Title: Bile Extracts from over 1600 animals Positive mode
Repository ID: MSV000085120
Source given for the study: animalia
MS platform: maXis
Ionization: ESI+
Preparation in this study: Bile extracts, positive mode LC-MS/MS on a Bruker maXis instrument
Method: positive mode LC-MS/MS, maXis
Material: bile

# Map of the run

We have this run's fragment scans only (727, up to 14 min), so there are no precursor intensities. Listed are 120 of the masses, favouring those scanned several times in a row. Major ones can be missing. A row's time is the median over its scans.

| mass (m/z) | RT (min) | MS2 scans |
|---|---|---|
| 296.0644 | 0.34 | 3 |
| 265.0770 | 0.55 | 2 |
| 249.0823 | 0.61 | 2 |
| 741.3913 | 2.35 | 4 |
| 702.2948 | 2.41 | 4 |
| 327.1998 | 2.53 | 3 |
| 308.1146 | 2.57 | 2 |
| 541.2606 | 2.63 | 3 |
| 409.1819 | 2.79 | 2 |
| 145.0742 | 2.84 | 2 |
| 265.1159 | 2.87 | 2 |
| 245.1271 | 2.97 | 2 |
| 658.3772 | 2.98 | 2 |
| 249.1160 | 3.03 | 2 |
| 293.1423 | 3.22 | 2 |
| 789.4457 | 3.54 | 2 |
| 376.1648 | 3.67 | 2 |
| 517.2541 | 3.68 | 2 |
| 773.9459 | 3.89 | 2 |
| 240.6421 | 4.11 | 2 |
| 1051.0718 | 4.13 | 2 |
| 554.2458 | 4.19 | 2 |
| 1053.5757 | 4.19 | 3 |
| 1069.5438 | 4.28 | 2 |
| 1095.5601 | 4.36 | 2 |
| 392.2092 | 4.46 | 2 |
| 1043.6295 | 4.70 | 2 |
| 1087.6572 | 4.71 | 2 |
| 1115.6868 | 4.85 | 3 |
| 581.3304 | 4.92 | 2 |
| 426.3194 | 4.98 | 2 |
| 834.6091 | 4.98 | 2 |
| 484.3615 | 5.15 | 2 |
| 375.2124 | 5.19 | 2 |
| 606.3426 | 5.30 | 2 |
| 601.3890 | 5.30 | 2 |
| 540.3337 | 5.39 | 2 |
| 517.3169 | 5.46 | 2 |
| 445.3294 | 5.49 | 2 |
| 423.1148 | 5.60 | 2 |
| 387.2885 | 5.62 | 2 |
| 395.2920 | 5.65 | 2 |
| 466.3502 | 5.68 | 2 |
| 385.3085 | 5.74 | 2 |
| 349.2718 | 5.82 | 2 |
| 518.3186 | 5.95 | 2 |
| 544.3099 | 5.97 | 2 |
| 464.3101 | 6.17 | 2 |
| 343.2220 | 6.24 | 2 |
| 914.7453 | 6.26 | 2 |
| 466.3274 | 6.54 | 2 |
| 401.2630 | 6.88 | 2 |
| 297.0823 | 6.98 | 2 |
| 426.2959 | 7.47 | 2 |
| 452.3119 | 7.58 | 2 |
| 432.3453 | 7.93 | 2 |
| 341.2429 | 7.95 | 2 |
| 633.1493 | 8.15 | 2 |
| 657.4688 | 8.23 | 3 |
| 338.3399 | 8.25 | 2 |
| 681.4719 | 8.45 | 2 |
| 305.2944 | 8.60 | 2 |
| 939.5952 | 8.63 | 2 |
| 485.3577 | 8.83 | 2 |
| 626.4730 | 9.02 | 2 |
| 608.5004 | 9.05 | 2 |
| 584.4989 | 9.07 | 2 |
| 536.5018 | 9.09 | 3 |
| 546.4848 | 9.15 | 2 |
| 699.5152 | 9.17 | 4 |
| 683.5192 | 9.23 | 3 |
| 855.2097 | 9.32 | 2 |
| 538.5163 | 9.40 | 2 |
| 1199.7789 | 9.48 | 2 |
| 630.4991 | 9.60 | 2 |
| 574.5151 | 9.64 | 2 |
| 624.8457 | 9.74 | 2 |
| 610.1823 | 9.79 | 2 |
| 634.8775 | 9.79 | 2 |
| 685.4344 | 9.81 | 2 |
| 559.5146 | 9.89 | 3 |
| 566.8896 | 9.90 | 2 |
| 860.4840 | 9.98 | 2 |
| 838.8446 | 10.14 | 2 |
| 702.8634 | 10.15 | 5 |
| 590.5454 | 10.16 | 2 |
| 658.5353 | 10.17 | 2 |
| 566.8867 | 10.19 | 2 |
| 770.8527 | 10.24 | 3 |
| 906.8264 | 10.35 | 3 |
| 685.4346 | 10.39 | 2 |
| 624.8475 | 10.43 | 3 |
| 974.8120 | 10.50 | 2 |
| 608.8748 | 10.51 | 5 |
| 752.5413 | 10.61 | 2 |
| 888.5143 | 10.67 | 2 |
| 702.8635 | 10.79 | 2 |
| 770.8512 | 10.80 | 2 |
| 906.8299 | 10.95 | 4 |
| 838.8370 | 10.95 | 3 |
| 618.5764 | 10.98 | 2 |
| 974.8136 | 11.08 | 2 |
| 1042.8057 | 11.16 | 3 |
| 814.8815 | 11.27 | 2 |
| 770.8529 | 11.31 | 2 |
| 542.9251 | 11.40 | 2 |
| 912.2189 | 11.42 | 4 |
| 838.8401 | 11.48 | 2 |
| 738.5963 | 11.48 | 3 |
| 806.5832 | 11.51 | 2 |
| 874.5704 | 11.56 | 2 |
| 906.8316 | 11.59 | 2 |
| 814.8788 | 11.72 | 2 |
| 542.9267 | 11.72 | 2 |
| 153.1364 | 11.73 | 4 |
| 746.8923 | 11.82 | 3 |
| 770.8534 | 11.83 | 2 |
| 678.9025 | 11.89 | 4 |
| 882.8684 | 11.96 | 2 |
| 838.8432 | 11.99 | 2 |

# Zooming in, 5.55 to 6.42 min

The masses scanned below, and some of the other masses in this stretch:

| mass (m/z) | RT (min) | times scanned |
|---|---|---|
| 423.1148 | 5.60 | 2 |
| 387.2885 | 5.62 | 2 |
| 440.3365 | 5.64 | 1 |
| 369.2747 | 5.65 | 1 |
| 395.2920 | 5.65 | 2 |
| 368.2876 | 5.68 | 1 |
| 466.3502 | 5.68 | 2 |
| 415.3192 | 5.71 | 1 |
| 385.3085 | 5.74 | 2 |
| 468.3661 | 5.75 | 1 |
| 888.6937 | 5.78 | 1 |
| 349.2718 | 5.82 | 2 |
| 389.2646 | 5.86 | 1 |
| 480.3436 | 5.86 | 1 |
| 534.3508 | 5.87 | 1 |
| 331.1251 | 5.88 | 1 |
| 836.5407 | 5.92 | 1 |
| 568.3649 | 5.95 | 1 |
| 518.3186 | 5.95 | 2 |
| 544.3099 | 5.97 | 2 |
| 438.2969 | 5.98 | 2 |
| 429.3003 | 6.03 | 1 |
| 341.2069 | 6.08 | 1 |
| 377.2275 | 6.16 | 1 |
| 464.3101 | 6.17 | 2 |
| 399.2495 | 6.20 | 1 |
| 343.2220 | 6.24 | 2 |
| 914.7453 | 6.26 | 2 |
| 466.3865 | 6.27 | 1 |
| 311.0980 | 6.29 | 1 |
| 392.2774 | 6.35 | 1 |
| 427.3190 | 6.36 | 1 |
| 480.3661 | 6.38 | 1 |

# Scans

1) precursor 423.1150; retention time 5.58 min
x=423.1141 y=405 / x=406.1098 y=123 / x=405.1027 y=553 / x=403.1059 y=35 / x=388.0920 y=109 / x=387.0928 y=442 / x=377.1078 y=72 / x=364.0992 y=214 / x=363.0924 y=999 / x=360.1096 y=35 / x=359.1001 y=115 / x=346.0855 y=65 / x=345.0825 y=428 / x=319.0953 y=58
Neutral losses: H2O to 405.1027, 2 H2O to 387.0928, C2H4O2 to 363.0924, CH2O2 + H2O to 359.1001. Ranked ion formulas (unconfirmed): C20H18F3N2O5+ 0.17. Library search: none.

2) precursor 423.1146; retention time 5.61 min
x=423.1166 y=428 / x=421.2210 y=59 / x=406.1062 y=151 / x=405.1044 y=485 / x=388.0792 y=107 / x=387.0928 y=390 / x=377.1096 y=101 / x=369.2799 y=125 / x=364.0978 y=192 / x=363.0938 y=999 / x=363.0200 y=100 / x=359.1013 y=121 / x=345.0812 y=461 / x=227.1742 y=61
Neutral losses: H2O to 405.1044, 2 H2O to 387.0928, CH2O2 to 377.1096, C2H4O2 to 363.0938. Ranked ion formulas (unconfirmed): C18H23N4O4S2+ 0.19. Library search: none.

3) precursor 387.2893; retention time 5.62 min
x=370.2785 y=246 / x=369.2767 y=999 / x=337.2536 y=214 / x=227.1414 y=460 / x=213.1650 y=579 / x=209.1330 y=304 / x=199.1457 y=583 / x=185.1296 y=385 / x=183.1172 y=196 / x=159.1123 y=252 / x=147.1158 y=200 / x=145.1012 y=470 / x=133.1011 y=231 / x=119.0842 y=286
Likely Cholic Acid, Methyl Ester, COC(=O)CCC(C)C1CCC2C3C(O)CC4CC(O)CCC4(C)C3CC(O)C12C (C25H42O5, [M+H-2H2O]+). Likely class: Steroids and steroid derivatives.
Candidates for C25H42O5 [M+H-2H2O]+, with the chance of each:
Cholic Acid, Methyl Ester, COC(=O)CCC(C)C1CCC2C3C(O)CC4CC(O)CCC4(C)C3CC(O)C12C, p=88%
other, p=12%
Annotated peaks:
119.0842 C9H11+
133.1011 C10H13+
145.1012 C11H13+
147.1158 C11H15+
185.1296 C14H17+
199.1457 C15H19+
227.1414 C16H19O+
369.2767 C25H37O2+

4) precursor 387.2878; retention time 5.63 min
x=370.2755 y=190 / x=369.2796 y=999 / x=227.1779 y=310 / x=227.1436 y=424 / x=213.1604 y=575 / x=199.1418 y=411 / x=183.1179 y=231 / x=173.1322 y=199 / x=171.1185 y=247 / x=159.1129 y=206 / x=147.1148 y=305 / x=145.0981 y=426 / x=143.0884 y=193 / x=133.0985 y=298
Ion formula C25H39O3+; adduct and structure open. This scan alone may not settle the call.

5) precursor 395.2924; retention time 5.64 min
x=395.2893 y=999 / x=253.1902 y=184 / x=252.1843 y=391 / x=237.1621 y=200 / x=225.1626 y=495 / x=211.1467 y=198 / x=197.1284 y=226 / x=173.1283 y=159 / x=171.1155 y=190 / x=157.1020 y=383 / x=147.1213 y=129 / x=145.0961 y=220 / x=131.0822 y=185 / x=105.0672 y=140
Tentative composition C27H39O2+. May be an in-source fragment.

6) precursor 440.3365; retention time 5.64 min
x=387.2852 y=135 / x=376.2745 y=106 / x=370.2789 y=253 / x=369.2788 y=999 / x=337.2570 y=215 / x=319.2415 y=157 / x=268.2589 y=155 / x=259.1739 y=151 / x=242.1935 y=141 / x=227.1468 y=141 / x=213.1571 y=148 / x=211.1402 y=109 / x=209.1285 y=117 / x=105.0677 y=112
Comes out with scan 3, and the two masses fit one molecule, C25H42O5, as [M+H-2H2O]+ there and [M+NH4]+ here. That would make the ion C25H46NO5+.
Annotated peaks:
105.0677 C8H9+
268.2589 C17H34NO+
369.2788 C25H37O2+
387.2852 C25H39O3+

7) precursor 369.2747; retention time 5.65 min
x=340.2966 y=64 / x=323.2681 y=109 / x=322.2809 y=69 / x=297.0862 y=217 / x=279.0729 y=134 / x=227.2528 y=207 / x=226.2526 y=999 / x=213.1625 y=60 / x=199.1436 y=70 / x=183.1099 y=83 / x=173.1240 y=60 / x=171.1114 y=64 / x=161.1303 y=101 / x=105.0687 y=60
Ion formula C25H37O2+; adduct and structure open. This scan alone may not settle the call. Some main peaks are unassigned, so the spectrum may be mixed.

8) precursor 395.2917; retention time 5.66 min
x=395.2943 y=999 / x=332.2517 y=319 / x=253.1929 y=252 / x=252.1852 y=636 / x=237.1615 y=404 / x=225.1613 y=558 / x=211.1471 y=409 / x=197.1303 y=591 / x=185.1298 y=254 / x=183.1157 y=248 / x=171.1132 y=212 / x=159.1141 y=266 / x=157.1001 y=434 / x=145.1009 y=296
Tentative composition C27H39O2+. Likely class: Steroids and steroid derivatives.
Annotated peaks:
145.1009 C11H13+
157.1001 C12H13+
159.1141 C12H15+
183.1157 C14H15+
185.1298 C14H17+
197.1303 C15H17+
211.1471 C16H19+
225.1613 C17H21+
237.1615 C18H21+
253.1929 C19H25+
395.2943 precursor

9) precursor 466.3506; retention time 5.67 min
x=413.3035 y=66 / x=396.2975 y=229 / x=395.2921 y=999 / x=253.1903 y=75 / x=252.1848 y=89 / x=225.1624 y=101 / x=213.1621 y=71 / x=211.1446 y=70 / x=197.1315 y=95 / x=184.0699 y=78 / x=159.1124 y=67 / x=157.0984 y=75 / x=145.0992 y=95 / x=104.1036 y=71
Ion formula C27H48NO5+; adduct and structure open. Likely class: Steroids and steroid derivatives.
Candidates for C27H44O5 [M+NH4]+, with the chance of each:
CC(=CCCC(C)C1CCC2C3C(O)CC4CC(O)CCC4(C)C3CC(O)C12C)C(=O)O, p=15%
other, p=85%
Annotated peaks:
145.0992 C11H13+
157.0984 C12H13+
197.1315 C15H17+
211.1446 C16H19+
213.1621 C16H21+
225.1624 C17H21+
395.2921 C27H39O2+
413.3035 C27H41O3+

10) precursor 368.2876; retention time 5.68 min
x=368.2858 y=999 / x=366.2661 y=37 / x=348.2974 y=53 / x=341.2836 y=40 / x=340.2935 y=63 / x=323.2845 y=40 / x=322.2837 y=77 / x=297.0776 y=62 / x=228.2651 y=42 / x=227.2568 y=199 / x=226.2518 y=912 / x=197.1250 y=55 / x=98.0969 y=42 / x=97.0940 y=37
Ranked ion formulas (unconfirmed): C20H38N3O3+ 0.26. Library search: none.

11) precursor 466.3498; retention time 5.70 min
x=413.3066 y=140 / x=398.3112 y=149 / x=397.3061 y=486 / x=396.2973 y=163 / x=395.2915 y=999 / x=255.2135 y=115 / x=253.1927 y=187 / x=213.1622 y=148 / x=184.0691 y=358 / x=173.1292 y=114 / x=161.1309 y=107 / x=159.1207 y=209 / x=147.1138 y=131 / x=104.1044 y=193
Ion formula C27H48NO5+; adduct and structure open. Some main peaks are unassigned, so the spectrum may be mixed.

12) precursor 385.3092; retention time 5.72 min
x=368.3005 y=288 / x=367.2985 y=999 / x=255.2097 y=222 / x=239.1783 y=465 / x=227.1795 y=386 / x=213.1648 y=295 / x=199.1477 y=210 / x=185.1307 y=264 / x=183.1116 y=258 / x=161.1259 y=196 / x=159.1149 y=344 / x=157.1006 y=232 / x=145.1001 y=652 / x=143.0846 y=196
C26H41O2+; most likely C26H44O4 as [M+H-2H2O]+. No structure assigned. Likely class: Steroids and steroid derivatives.
Candidates for C26H44O4 [M+H-2H2O]+, with the chance of each:
CCC(=O)CCC(C)C1CCC2C3C(O)CC4CC(O)CCC4(C)C3CC(O)C12C, p=6%
CC(=O)CCCC(C)C1CCC2C3C(O)CC4CC(O)CCC4(C)C3CC(O)C12C (in silico), p=4%
other, p=90%
Annotated peaks:
143.0846 C11H11+
145.1001 C11H13+
157.1006 C12H13+
159.1149 C12H15+
185.1307 C14H17+
199.1477 C15H19+
227.1795 C17H23+
239.1783 C18H23+
255.2097 C19H27+
367.2985 C26H39O+

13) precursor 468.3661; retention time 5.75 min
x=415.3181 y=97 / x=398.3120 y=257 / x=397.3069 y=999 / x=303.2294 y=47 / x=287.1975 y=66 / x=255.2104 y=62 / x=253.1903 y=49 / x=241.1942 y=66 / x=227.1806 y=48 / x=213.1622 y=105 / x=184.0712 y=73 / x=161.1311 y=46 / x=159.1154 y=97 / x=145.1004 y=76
Tentative: trihydroxycholestanoic acid (C27H46O5, [M+NH4]+), CC(CCCC(C)C1CCC2C3C(O)CC4CC(O)CCC4(C)C3CC(O)C12C)C(=O)O, or a close isomer. Compound class: Lipids and lipid-like molecules > Steroids and steroid derivatives.
Annotated peaks:
145.1004 C11H13+
159.1154 C12H15+
161.1311 C12H17+
213.1622 C16H21+
241.1942 C18H25+
255.2104 C19H27+
397.3069 C27H41O2+
415.3181 C27H43O3+

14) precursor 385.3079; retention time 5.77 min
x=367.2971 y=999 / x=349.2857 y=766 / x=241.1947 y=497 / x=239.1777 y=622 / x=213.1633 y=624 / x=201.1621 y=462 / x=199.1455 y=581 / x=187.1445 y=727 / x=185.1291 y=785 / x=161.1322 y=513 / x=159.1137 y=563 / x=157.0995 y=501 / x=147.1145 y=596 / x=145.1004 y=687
C26H41O2+; most likely C26H44O4 as [M+H-2H2O]+. No structure assigned. Likely class: Steroids and steroid derivatives.
Candidates for C26H44O4 [M+H-2H2O]+, with the chance of each:
CCC(=O)CCC(C)C1CCC2C3C(O)CC4CC(O)CCC4(C)C3CC(O)C12C, p=46%
CC(=O)CCC(C)C1CCC2C3C(O)CC4(C)CC(O)CCC4(C)C3CC(O)C12C, p=5%
other, p=49%
Annotated peaks:
145.1004 C11H13+
147.1145 C11H15+
157.0995 C12H13+
161.1322 C12H17+
199.1455 C15H19+
201.1621 C15H21+
213.1633 C16H21+
239.1777 C18H23+
241.1947 C18H25+
349.2857 C26H37+
367.2971 C26H39O+

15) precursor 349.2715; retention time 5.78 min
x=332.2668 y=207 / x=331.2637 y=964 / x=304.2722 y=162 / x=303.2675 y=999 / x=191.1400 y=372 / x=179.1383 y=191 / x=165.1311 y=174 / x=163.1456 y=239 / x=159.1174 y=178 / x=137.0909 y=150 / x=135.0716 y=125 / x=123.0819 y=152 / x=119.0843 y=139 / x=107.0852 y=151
C22H37O3+; most likely C22H36O3 as [M+H]+. No structure assigned.
Annotated peaks:
107.0852 C8H11+
119.0843 C9H11+
163.1456 C12H19+
191.1400 C13H19O+
303.2675 C21H35O+
331.2637 C22H35O2+

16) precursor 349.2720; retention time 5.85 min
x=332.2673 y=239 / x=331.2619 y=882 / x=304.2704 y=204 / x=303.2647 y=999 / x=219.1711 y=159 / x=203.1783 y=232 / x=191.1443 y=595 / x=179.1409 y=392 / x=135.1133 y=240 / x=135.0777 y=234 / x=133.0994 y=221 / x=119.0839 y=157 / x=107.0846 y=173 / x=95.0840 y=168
C22H37O3+; most likely C22H36O3 as [M+H]+. No structure assigned.
Annotated peaks:
95.0840 C7H11+
107.0846 C8H11+
119.0839 C9H11+
133.0994 C10H13+
179.1409 C12H19O+
203.1783 C15H23+
219.1711 C15H23O+
303.2647 C21H35O+
331.2619 C22H35O2+

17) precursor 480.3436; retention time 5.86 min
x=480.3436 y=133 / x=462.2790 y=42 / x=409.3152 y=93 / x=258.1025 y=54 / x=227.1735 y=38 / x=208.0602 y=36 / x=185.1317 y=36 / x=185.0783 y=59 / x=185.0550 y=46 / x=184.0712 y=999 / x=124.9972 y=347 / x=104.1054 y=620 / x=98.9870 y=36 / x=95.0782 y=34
C24H51NO6P+; most likely C24H50NO6P as [M+H]+. No structure assigned. Likely class: Glycerophospholipids.
Annotated peaks:
104.1054 C5H14NO+
184.0712 C5H15NO4P+
185.0550 C5H14O5P+
480.3436 precursor

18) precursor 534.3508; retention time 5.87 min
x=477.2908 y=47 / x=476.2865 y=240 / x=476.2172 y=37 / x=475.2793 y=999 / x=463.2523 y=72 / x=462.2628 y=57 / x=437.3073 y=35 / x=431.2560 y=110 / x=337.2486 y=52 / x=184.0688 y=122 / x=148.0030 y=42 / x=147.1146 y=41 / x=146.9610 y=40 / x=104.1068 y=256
C25H54NNaO7P+; most likely C25H54NO7P as [M+Na]+. No structure assigned. Likely class: Glycerophospholipids.
Candidates for C25H54NO7P [M+Na]+, with the chance of each:
1-O-(2-methoxyhexadecyl)-glycerol-3-phosphocholine, CCCCCCCCCCCCCCC(COCC(O)COP(=O)([O-])OCC[N+](C)(C)C)OC, p=54%
CCCCCCCCCCCCCCCC(C)(O)OCC(O)COP(=O)([O-])OCC[N+](C)(C)C, p=5%
CCCCCCCCCCCCCCCCOCC(COP(=O)([O-])OCC[N+](C)(C)C)OCO (in silico), p=3%
other, p=38%
Annotated peaks:
104.1068 C5H14NO+
475.2793 C22H45NaO7P+

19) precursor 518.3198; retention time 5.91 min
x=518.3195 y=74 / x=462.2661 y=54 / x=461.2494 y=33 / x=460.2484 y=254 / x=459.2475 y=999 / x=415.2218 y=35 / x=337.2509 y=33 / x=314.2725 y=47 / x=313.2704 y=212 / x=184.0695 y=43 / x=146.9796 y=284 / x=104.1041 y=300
[M+Na]+ of LPC 16:0, C24H50NO7P.
Annotated peaks:
146.9796 C2H5NaO4P+
313.2704 C19H37O3+
459.2475 C21H41NaO7P+
518.3195 precursor

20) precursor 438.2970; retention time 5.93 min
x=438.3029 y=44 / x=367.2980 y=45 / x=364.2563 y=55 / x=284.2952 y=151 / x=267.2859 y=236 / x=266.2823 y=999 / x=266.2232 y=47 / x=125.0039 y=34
Level 3: C21H44NO6P | [M+H]+ | LPE O-16:1 or isomer. (ether lysophosphatidylethanolamine).
Annotated peaks:
266.2823 C18H36N+
284.2952 C18H38NO+
364.2563 C18H39NO4P+

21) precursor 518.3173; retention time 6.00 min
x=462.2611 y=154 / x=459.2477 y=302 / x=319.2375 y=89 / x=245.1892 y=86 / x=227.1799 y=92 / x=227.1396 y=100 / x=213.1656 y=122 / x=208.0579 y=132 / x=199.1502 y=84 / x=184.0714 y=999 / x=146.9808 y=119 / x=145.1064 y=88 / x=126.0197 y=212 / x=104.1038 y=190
Ion formula C24H50NNaO7P+; adduct and structure open. Likely class: Glycerophospholipids. This scan alone may not settle the call.
Annotated peaks:
146.9808 C2H5NaO4P+
245.1892 C17H25O+
459.2477 C21H41NaO7P+

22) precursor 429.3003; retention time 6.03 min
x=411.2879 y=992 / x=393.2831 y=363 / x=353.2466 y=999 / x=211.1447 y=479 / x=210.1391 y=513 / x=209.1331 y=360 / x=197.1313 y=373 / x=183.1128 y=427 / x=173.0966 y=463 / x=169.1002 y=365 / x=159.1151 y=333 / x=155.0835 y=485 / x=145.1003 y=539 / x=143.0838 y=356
Ion formula C27H41O4+; adduct and structure open. Likely class: Steroids and steroid derivatives.
Annotated peaks:
143.0838 C11H11+
145.1003 C11H13+
155.0835 C12H11+
159.1151 C12H15+
169.1002 C13H13+
197.1313 C15H17+
211.1447 C16H19+
353.2466 C24H33O2+
411.2879 C27H39O3+

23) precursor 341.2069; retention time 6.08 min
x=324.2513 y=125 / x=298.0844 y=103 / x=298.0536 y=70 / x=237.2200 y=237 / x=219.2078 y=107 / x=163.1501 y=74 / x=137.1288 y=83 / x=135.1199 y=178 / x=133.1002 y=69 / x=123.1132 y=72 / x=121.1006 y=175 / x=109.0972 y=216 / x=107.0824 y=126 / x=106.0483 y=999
Tentative composition C20H30NaO3+. Another ion of the same compound would help confirm this. Some main peaks are unassigned, so the spectrum may be mixed.

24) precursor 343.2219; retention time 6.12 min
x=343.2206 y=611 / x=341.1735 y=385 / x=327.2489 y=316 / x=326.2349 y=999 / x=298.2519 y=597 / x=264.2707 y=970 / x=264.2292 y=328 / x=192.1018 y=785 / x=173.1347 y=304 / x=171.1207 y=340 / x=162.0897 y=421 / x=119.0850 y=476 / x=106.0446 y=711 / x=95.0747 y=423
Small ions: 119.0850 C9H11+. No confident formula. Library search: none.

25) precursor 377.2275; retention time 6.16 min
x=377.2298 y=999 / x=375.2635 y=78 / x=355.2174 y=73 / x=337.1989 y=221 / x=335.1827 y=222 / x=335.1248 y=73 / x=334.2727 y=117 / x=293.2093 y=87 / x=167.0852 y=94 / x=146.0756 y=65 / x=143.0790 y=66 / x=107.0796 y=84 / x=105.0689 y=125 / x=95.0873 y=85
Tentative composition C20H34NaO5+. This scan alone may not settle the call.

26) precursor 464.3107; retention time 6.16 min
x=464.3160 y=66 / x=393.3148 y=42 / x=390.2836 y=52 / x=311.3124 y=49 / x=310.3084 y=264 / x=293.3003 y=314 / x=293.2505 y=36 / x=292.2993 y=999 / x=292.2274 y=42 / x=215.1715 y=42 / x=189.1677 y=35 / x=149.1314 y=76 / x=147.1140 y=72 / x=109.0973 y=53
C23H47NO6P+; most likely C23H46NO6P as [M+H]+. No structure assigned. Likely class: Glycerophospholipids.
Candidates for C23H46NO6P [M+H]+, with the chance of each:
CCCCCC=CCC=CCCCCCCCCNCCOP(=O)(O)OCC(O)CO (in silico), p=14%
other, p=86%
Annotated peaks:
149.1314 C11H17+
292.2993 C20H38N+
310.3084 C20H40NO+

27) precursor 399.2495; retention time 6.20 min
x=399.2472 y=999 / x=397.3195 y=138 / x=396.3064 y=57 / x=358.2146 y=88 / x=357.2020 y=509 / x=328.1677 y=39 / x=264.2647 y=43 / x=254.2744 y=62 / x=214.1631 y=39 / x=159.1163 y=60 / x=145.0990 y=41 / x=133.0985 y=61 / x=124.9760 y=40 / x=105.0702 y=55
[M+H]+ of C18H39O7P; best candidate, uncertain: Tri(butoxyethyl)phosphate, CCCCOCCOP(=O)(OCCOCCCC)OCCOCCCC. Likely class: Organic phosphoric acids and derivatives. This scan alone may not settle the call.
Candidates for C18H39O7P [M+H]+, with the chance of each:
Tri(butoxyethyl)phosphate, CCCCOCCOP(=O)(OCCOCCCC)OCCOCCCC, p=61%
tris[1-(2-methylpropoxy)ethyl] phosphate, CC(C)COC(C)OP(=O)(OC(C)OCC(C)C)OC(C)OCC(C)C, p=17%
other, p=22%
Annotated peaks:
105.0702 C8H9+
145.0990 C11H13+
159.1163 C12H15+
357.2020 C15H34O7P+
399.2472 precursor

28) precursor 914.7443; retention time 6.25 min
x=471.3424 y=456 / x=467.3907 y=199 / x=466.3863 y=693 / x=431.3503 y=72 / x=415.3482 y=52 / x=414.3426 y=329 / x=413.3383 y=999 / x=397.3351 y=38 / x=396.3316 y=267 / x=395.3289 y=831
Tentative composition C56H100NO8+. Likely class: Steroids and steroid derivatives. Another ion of the same compound would help confirm this.
Annotated peaks:
395.3289 C28H43O+
413.3383 C28H45O2+
431.3503 C28H47O3+
466.3863 C28H52NO4+
471.3424 C30H47O4+

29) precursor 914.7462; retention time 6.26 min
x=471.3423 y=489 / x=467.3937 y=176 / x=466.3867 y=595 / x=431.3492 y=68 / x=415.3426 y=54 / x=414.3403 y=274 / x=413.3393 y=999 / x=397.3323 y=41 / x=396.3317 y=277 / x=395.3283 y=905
Tentative composition C56H100NO8+. Likely class: Steroids and steroid derivatives. Another ion of the same compound would help confirm this.
Annotated peaks:
395.3283 C28H43O+
413.3393 C28H45O2+
431.3492 C28H47O3+
466.3867 C28H52NO4+
471.3423 C30H47O4+

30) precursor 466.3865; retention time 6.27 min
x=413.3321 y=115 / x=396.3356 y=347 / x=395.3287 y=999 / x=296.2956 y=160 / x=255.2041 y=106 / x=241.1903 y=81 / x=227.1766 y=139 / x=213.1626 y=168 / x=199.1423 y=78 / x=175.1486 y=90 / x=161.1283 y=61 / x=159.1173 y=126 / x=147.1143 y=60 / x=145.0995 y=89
C28H52NO4+; most likely C28H48O4 as [M+NH4]+. No structure assigned. Likely class: Steroids and steroid derivatives.
Annotated peaks:
145.0995 C11H13+
147.1143 C11H15+
213.1626 C16H21+
227.1766 C17H23+
395.3287 C28H43O+

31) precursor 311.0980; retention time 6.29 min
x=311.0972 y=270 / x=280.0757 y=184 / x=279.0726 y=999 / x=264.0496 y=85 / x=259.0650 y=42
[M+H]+ of C15H13F3N2O2; best candidate, uncertain: COC(=O)c1cccnc1Nc1cccc(C(F)(F)F)c1C.
Candidates for C15H13F3N2O2 [M+H]+, with the chance of each:
COC(=O)c1cccnc1Nc1cccc(C(F)(F)F)c1C, p=70%
other, p=30%
Annotated peaks:
279.0726 C14H10F3N2O+
311.0972 precursor

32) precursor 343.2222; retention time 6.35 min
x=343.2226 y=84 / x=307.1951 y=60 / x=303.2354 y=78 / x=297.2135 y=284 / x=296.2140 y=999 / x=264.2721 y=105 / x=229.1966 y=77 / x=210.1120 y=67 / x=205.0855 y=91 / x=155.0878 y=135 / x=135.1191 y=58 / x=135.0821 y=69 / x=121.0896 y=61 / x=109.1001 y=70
Tentative composition C20H32NaO3+. This scan alone may not settle the call.

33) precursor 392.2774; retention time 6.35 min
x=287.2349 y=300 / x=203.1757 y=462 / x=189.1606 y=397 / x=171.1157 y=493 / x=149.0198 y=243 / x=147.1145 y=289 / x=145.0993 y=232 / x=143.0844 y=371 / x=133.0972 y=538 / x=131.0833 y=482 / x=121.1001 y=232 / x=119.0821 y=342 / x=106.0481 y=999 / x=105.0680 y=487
C23H38NO4+; most likely C23H37NO4 as [M+H]+. No structure assigned. Likely class: Carboxylic acids and derivatives.
Annotated peaks:
105.0680 C8H9+
106.0481 C3H8NO3+
121.1001 C9H13+
131.0833 C10H11+
143.0844 C11H11+
145.0993 C11H13+
147.1145 C11H15+
171.1157 C13H15+
189.1606 C14H21+
287.2349 C20H31O+

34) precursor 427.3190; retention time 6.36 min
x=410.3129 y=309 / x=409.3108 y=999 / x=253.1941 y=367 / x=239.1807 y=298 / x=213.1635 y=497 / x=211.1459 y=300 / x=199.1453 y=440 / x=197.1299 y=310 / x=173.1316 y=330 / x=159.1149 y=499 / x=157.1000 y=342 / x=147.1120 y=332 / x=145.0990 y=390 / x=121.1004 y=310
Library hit: COC(=O)C(C)=CCCC(C)C1CCC2C3C(O)CC4CC(O)CCC4(C)C3CC(O)C12C; C28H46O5; [M+H-2H2O]+.
Annotated peaks:
121.1004 C9H13+
145.0990 C11H13+
157.1000 C12H13+
159.1149 C12H15+
173.1316 C13H17+
197.1299 C15H17+
199.1453 C15H19+
211.1459 C16H19+
213.1635 C16H21+
253.1941 C19H25+
409.3108 C28H41O2+

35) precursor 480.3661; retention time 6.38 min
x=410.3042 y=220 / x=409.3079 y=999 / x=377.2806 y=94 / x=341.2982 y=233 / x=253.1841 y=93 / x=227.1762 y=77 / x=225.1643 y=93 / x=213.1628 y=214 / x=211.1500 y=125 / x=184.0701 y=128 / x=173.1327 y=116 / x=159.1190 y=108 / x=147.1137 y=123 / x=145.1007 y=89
Elutes with scan 34, and together they fit one molecule, C28H46O5, as [M+H-2H2O]+ there and [M+NH4]+ here. That would make the ion C28H50NO5+.
Annotated peaks:
145.1007 C11H13+
173.1327 C13H17+
213.1628 C16H21+
227.1762 C17H23+
377.2806 C27H37O+
409.3079 C28H41O2+
410.3042 C27H40NO2+

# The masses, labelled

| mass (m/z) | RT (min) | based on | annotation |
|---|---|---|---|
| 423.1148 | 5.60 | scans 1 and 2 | not assigned |
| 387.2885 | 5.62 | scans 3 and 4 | likely Cholic Acid, Methyl Ester, C25H42O5 [M+H-2H2O]+ |
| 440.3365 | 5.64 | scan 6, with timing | probably [M+NH4]+ of the molecule that gives 387.2885 (likely Cholic Acid, Methyl Ester) |
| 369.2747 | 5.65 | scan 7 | probably C25H37O2+ (the spectrum may be mixed) |
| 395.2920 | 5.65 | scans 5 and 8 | tentatively C27H39O2+ |
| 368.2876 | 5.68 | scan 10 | not assigned |
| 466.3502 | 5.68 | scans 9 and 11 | C27H48NO5+ |
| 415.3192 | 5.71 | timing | probably [M+H-2H2O]+ of the molecule that gives 468.3661 (tentatively trihydroxycholestanoic acid or an isomer) |
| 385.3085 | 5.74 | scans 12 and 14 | probably C26H44O4 [M+H-2H2O]+ |
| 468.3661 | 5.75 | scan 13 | tentatively trihydroxycholestanoic acid or an isomer, C27H46O5 [M+NH4]+ |
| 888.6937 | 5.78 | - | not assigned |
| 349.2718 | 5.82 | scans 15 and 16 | probably C22H36O3 [M+H]+ |
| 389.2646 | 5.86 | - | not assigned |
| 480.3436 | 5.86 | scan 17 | probably C24H50NO6P [M+H]+ |
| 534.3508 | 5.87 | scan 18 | probably C25H54NO7P [M+Na]+ |
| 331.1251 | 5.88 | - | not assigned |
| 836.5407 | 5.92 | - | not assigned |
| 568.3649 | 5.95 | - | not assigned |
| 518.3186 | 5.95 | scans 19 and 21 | LPC 16:0, C24H50NO7P [M+Na]+ |
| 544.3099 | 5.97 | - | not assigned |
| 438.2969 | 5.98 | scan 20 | tentatively LPE O-16:1 or an isomer, C21H44NO6P [M+H]+ |
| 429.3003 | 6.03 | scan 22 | C27H41O4+ |
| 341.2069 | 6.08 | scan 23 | tentatively C20H30NaO3+ (the spectrum may be mixed) |
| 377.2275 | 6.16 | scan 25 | tentatively C20H34NaO5+ |
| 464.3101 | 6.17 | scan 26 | probably C23H46NO6P [M+H]+ |
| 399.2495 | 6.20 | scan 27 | tentatively Tri(butoxyethyl)phosphate, C18H39O7P [M+H]+, usually a lab contaminant |
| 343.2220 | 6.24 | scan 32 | tentatively C20H32NaO3+ |
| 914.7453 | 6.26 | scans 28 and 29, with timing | probably [2M+NH4]+ of the molecule that gives 466.3865 (C28H48O4) |
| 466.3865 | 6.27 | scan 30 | probably C28H48O4 [M+NH4]+ |
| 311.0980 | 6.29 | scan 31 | tentatively COC(=O)c1cccnc1Nc1cccc(C(F)(F)F)c1C, C15H13F3N2O2 [M+H]+ |
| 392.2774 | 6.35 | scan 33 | probably C23H37NO4 [M+H]+ |
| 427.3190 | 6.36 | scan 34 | putatively COC(=O)C(C)=CCCC(C)C1CCC2C3C(O)CC4CC(O)CCC4(C)C3CC(O)C12C, C28H46O5 [M+H-2H2O]+ |
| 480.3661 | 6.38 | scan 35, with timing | probably [M+NH4]+ of the molecule that gives 427.3190 (C28H46O5) |

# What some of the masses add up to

- At 5.62 min, 2 masses probably come from one molecule, likely Cholic Acid, Methyl Ester (C25H42O5): 387.2885 [M+H-2H2O]+ and 440.3365 [M+NH4]+.
- At 5.75 min, 2 masses probably come from one molecule, tentatively trihydroxycholestanoic acid or an isomer (C27H46O5): 468.3661 [M+NH4]+ and 415.3192 [M+H-2H2O]+.
- At 6.27 min, 2 masses probably come from one molecule, C28H48O4: 466.3865 [M+NH4]+ and 914.7453 [2M+NH4]+.
- At 6.36 min, 2 masses probably come from one molecule, putatively COC(=O)C(C)=CCCC(C)C1CCC2C3C(O)CC4CC(O)CCC4(C)C3CC(O)C12C (C28H46O5): 427.3190 [M+H-2H2O]+ and 480.3661 [M+NH4]+.